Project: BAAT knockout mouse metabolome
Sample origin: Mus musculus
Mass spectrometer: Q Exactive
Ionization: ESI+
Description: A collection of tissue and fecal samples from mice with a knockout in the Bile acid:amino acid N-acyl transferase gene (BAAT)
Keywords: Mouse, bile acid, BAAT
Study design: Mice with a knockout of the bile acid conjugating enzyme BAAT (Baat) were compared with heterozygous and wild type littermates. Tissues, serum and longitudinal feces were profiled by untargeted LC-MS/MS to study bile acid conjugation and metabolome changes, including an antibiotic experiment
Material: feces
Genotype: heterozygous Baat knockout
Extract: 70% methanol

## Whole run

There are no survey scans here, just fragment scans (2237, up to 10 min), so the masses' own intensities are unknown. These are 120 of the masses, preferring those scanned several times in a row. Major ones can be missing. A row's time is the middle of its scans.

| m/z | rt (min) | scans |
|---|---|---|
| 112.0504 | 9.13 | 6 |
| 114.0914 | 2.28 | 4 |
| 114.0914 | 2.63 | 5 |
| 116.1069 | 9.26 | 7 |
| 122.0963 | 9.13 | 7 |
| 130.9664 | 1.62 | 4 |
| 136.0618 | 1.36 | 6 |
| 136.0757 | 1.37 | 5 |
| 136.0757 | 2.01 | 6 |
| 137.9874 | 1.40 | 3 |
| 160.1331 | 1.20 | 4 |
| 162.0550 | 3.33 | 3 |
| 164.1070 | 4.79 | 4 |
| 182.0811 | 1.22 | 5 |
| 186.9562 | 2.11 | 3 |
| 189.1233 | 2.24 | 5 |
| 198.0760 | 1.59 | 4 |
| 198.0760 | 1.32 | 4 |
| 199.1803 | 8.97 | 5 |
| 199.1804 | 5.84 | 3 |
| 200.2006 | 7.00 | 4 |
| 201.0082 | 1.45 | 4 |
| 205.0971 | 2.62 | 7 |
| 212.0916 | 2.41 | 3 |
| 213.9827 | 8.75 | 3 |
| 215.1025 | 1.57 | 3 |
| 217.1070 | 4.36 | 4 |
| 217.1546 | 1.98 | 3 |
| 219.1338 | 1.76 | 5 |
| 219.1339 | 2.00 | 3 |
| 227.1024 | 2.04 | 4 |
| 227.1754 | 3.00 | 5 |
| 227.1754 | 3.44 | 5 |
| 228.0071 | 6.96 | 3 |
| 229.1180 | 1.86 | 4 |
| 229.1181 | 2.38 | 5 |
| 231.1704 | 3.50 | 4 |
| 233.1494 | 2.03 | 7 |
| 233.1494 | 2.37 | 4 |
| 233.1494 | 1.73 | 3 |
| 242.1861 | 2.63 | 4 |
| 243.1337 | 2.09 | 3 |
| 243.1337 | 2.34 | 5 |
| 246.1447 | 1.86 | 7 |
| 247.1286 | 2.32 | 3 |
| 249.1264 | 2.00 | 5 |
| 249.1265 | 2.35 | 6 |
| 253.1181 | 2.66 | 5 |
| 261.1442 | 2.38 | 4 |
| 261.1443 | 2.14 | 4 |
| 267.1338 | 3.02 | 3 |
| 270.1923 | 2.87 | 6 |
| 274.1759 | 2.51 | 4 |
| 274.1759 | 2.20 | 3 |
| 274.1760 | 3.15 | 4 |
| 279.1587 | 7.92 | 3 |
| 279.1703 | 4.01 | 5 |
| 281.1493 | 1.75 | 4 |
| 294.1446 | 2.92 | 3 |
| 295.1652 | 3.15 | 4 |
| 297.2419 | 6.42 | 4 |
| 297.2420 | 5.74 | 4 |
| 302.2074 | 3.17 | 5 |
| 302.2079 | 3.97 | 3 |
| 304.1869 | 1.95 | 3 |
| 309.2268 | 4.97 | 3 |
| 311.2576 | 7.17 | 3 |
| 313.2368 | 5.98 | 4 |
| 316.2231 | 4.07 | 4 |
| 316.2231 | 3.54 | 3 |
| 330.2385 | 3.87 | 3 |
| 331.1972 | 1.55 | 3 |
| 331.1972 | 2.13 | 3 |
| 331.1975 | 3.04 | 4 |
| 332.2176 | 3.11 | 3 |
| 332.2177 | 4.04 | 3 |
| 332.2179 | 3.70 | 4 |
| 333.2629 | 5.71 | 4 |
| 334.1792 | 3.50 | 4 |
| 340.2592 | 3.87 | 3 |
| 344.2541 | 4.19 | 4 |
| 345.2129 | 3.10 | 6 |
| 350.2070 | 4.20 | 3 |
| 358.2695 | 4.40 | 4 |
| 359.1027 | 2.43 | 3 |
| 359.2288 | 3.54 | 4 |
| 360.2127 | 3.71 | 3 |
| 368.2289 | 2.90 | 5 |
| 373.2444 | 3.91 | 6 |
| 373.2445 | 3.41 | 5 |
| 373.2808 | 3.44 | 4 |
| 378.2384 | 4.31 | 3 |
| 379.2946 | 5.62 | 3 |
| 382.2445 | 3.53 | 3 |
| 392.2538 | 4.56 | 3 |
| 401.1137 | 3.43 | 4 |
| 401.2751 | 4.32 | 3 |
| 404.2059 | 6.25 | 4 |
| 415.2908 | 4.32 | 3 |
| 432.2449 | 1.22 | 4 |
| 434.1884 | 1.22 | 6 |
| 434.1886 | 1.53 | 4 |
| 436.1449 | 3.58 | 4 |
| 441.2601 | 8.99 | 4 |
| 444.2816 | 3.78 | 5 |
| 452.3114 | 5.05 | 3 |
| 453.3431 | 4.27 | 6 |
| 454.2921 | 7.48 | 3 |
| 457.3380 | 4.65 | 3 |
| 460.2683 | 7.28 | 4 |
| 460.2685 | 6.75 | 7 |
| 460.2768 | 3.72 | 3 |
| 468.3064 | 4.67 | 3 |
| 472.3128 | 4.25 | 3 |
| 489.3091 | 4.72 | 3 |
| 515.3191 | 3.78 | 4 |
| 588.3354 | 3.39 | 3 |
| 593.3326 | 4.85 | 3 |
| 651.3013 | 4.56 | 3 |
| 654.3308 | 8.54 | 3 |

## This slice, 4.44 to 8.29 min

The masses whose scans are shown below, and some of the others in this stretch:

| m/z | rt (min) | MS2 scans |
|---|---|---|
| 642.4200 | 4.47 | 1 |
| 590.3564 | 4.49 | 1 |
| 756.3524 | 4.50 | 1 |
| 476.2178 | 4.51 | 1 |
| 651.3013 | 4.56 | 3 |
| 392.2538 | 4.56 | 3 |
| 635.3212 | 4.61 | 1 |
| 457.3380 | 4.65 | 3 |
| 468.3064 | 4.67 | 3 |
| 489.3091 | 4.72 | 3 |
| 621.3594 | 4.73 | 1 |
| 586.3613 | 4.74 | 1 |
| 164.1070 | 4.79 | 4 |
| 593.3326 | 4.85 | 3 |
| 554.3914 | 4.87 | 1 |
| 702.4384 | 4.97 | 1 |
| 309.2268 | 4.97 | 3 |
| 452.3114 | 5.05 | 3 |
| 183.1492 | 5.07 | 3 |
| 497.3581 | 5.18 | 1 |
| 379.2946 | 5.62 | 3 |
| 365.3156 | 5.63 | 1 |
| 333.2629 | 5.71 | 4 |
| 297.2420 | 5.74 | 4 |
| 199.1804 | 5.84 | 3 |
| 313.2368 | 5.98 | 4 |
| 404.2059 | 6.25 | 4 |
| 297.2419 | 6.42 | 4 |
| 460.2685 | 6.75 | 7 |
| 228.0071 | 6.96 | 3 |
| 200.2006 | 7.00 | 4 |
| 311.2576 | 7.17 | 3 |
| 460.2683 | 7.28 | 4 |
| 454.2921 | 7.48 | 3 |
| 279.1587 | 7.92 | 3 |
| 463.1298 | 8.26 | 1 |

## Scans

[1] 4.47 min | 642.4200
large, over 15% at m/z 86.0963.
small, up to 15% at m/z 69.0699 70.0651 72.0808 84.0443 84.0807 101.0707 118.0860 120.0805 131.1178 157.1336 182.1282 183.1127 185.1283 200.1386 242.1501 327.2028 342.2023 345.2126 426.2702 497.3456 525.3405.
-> Likely formula C30H55N7O8 ([M+H]+, ion C30H56N7O8+).
Peak formulas, by exact mass:
m/z 69.0699 C5H9+
m/z 70.0651 C4H8N+
m/z 72.0808 C4H10N+
m/z 84.0443 C4H6NO+
m/z 86.0963 C5H12N+
m/z 101.0707 C4H9N2O+
m/z 118.0860 C5H12NO2+
m/z 120.0805 C8H10N+
m/z 131.1178 C6H15N2O+
m/z 157.1336 C8H17N2O+
m/z 182.1282 C9H16N3O+
m/z 183.1127 C9H15N2O2+
m/z 185.1283 C9H17N2O2+
m/z 200.1386 C9H18N3O2+
m/z 242.1501 C11H20N3O3+
m/z 345.2126 C15H29N4O5+
m/z 426.2702 C20H36N5O5+

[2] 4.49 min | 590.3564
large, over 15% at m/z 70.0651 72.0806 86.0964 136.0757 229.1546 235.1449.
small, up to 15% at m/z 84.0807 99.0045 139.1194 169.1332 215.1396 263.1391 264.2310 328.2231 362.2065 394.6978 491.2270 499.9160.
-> Likely formula C30H47N5O7 ([M+H]+, ion C30H48N5O7+). Likely class: Polypeptides.
Peak formulas, by exact mass:
m/z 70.0651 C4H8N+
m/z 72.0806 C4H10N+
m/z 84.0807 C5H10N+
m/z 86.0964 C5H12N+
m/z 136.0757 C8H10NO+
m/z 169.1332 C9H17N2O+
m/z 215.1396 C10H19N2O3+
m/z 229.1546 C11H21N2O3+
m/z 235.1449 C13H19N2O2+
m/z 263.1391 C14H19N2O3+
m/z 328.2231 C16H30N3O4+
m/z 362.2065 C19H28N3O4+

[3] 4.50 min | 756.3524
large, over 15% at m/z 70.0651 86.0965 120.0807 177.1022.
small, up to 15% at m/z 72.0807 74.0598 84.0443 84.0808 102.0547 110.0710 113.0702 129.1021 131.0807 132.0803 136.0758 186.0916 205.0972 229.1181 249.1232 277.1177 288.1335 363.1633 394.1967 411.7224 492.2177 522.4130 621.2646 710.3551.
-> Fragments with one fitting formula: 132.0803 C9H10N+, 129.1021 C6H13N2O+, 120.0807 C8H10N+, 86.0965 C5H12N+, 84.0808 C5H10N+, 74.0598 C3H8NO+, 72.0807 C4H10N+, 70.0651 C4H8N+. Commonly read as 120.0807 (phenylalanine immonium), 86.0965 (leucine or isoleucine immonium), 70.0651 (proline immonium), though other structures fit.

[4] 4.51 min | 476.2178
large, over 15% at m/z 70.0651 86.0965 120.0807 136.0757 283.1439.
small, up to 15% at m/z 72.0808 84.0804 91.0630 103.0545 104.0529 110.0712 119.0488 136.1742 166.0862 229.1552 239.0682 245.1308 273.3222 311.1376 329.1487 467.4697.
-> Likely formula C27H29N3O5 ([M+H]+, ion C27H30N3O5+). Likely class: Polypeptides.
Chance of each structure for C27H29N3O5 [M+H]+:
Phe-Tyr-Phe, NC(Cc1ccccc1)C(=O)NC(Cc1ccc(O)cc1)C(=O)NC(Cc1ccccc1)C(=O)O, p=49%
Tyr-Phe-Phe, NC(Cc1ccc(O)cc1)C(=O)NC(Cc1ccccc1)C(=O)NC(Cc1ccccc1)C(=O)O, p=13%
Phe-Phe-Tyr, NC(Cc1ccccc1)C(=O)NC(Cc1ccccc1)C(=O)NC(Cc1ccc(O)cc1)C(=O)O, p=11%
other, p=27%
Peak formulas, by exact mass:
m/z 70.0651 C4H8N+
m/z 72.0808 C4H10N+
m/z 84.0804 C5H10N+
m/z 86.0965 C5H12N+
m/z 103.0545 C8H7+
m/z 119.0488 C8H7O+
m/z 120.0807 C8H10N+
m/z 136.0757 C8H10NO+
m/z 283.1439 C17H19N2O2+
m/z 311.1376 C18H19N2O3+
m/z 329.1487 C18H21N2O4+

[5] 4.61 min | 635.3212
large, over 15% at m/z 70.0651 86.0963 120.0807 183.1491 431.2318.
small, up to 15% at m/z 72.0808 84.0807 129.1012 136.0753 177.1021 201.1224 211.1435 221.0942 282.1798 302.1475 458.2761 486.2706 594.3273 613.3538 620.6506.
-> Likely formula C30H46N6O7S ([M+H]+, ion C30H47N6O7S+).
Peak formulas, by exact mass:
m/z 70.0651 C4H8N+
m/z 72.0808 C4H10N+
m/z 84.0807 C5H10N+
m/z 86.0963 C5H12N+
m/z 120.0807 C8H10N+
m/z 136.0753 C8H10NO+
m/z 177.1021 C10H13N2O+
m/z 183.1491 C10H19N2O+
m/z 211.1435 C11H19N2O2+
m/z 486.2706 C25H36N5O5+

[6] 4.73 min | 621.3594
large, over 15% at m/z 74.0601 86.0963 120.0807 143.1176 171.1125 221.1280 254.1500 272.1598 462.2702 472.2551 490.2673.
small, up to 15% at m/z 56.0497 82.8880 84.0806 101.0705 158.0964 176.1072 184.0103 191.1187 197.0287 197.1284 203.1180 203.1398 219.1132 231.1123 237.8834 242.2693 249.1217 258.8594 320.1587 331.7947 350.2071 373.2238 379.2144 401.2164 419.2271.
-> Likely formula C30H48N6O8 ([M+H]+, ion C30H49N6O8+).
Peak formulas, by exact mass:
m/z 56.0497 C3H6N+
m/z 74.0601 C3H8NO+
m/z 84.0806 C5H10N+
m/z 86.0963 C5H12N+
m/z 101.0705 C4H9N2O+
m/z 120.0807 C8H10N+
m/z 143.1176 C7H15N2O+
m/z 158.0964 C11H12N+
m/z 171.1125 C8H15N2O2+
m/z 176.1072 C11H14NO+
m/z 191.1187 C11H15N2O+
m/z 197.0287 C5H9O8+
m/z 197.1284 C10H17N2O2+
m/z 203.1180 C12H15N2O+
m/z 203.1398 C9H19N2O3+
m/z 219.1132 C12H15N2O2+
m/z 221.1280 C12H17N2O2+
m/z 231.1123 C13H15N2O2+
m/z 254.1500 C12H20N3O3+
m/z 272.1598 C12H22N3O4+
m/z 350.2071 C18H28N3O4+
m/z 373.2238 C20H29N4O3+
m/z 419.2271 C21H31N4O5+
m/z 462.2702 C23H36N5O5+
m/z 472.2551 C24H34N5O5+

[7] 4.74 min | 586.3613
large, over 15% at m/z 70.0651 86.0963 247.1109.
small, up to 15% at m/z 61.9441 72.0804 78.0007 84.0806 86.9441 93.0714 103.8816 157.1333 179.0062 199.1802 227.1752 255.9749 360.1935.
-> Likely formula C28H51N5O6S ([M+H]+, ion C28H52N5O6S+).
Peak formulas, by exact mass:
m/z 70.0651 C4H8N+
m/z 72.0804 C4H10N+
m/z 78.0007 CH4NOS+
m/z 84.0806 C5H10N+
m/z 86.0963 C5H12N+
m/z 157.1333 C8H17N2O+
m/z 199.1802 C11H23N2O+
m/z 227.1752 C12H23N2O2+
m/z 360.1935 C16H30N3O4S+

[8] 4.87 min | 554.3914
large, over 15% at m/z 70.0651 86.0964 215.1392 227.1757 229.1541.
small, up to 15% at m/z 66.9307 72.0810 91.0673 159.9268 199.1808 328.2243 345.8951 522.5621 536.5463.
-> Likely formula C28H51N5O6 ([M+H]+, ion C28H52N5O6+). Likely class: Polypeptides.
Peak formulas, by exact mass:
m/z 70.0651 C4H8N+
m/z 72.0810 C4H10N+
m/z 86.0964 C5H12N+
m/z 199.1808 C11H23N2O+
m/z 215.1392 C10H19N2O3+
m/z 227.1757 C12H23N2O2+
m/z 229.1541 C11H21N2O3+

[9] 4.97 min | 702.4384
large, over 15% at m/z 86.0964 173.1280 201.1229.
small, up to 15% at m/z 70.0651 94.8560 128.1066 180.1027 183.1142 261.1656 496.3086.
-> Fragments with one fitting formula: 173.1280 C8H17N2O2+, 128.1066 C7H14NO+, 86.0964 C5H12N+, 70.0651 C4H8N+. Commonly read as 86.0964 (leucine or isoleucine immonium), though other structures fit.

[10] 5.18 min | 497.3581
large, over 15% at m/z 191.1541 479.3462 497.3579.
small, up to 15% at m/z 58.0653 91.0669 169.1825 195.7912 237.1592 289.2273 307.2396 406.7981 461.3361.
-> Tentative composition C27H49N2O6+.
Peak formulas, by exact mass:
m/z 58.0653 C3H8N+
m/z 191.1541 C12H19N2+
m/z 237.1592 C13H21N2O2+
m/z 289.2273 C18H29N2O+
m/z 461.3361 C27H45N2O4+
m/z 479.3462 C27H47N2O5+
m/z 497.3579 C27H49N2O6+ (precursor)

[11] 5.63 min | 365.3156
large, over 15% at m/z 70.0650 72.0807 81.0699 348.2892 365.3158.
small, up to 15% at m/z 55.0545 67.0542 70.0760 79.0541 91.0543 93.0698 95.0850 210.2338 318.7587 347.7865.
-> Composition C22H41N2O2+; not identified further.
Peak formulas, by exact mass:
m/z 55.0545 C4H7+
m/z 67.0542 C5H7+
m/z 70.0650 C4H8N+
m/z 72.0807 C4H10N+
m/z 79.0541 C6H7+
m/z 81.0699 C6H9+
m/z 91.0543 C7H7+
m/z 93.0698 C7H9+
m/z 95.0850 C7H11+
m/z 348.2892 C22H38NO2+
m/z 365.3158 C22H41N2O2+ (precursor)

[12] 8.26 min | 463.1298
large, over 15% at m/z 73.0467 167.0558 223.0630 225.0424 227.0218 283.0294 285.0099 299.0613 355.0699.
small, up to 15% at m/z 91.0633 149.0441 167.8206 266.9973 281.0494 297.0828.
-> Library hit: CC1CN(c2ccc(OC(F)(F)F)cc2)CC(C)N1S(=O)(=O)c1cccc2c1CC(C(=O)O)C2; C23H25F3N2O5S; [M+H-2H2O]+.
Peak formulas, by exact mass:
m/z 281.0494 C16H11NO2S+•
m/z 283.0294 C15H9NO3S+•

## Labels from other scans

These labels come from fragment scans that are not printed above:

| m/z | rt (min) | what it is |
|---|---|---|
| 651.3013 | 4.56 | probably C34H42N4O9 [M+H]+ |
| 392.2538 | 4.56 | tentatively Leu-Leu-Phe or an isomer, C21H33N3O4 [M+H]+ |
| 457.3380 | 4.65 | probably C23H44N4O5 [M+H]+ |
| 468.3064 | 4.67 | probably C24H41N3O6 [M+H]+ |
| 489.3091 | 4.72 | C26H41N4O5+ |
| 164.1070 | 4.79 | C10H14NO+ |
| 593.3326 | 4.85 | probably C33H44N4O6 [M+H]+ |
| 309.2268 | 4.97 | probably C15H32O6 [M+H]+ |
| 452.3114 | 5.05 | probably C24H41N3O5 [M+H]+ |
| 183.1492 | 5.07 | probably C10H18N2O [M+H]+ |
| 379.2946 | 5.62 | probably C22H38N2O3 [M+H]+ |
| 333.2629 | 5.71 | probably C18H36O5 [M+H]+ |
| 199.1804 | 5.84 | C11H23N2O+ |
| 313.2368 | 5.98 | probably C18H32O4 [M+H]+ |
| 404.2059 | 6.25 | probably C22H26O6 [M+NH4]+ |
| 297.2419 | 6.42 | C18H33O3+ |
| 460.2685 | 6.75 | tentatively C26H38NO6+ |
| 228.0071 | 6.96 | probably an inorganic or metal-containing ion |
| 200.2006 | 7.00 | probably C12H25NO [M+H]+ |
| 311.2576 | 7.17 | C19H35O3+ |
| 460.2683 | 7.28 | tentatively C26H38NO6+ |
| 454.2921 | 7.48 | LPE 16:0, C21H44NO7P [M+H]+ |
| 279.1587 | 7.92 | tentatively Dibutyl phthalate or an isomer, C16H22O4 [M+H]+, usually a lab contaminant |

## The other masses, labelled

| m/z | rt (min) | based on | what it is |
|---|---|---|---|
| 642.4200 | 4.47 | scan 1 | probably C30H55N7O8 [M+H]+ |
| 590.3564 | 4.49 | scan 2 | probably C30H47N5O7 [M+H]+ |
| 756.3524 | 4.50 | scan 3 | unknown |
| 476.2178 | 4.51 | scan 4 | probably C27H29N3O5 [M+H]+ |
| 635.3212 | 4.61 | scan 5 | probably C30H46N6O7S [M+H]+ |
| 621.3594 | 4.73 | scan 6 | probably C30H48N6O8 [M+H]+ |
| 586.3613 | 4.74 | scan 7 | probably C28H51N5O6S [M+H]+ |
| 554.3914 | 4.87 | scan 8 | probably C28H51N5O6 [M+H]+ |
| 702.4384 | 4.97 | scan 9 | unknown |
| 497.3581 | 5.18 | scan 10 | tentatively C27H49N2O6+ |
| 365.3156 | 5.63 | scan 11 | C22H41N2O2+ |
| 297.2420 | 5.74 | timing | probably [M+H-2H2O]+ of the molecule that gives 333.2629 (C18H36O5) |
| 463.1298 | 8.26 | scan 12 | putatively CC1CN(c2ccc(OC(F)(F)F)cc2)CC(C)N1S(=O)(=O)c1cccc2c1CC(C(=O)O)C2, C23H25F3N2O5S [M+H-2H2O]+ |

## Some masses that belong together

- At 5.71 min, 2 masses probably come from one molecule, C18H36O5: 333.2629 [M+H]+ and 297.2420 [M+H-2H2O]+.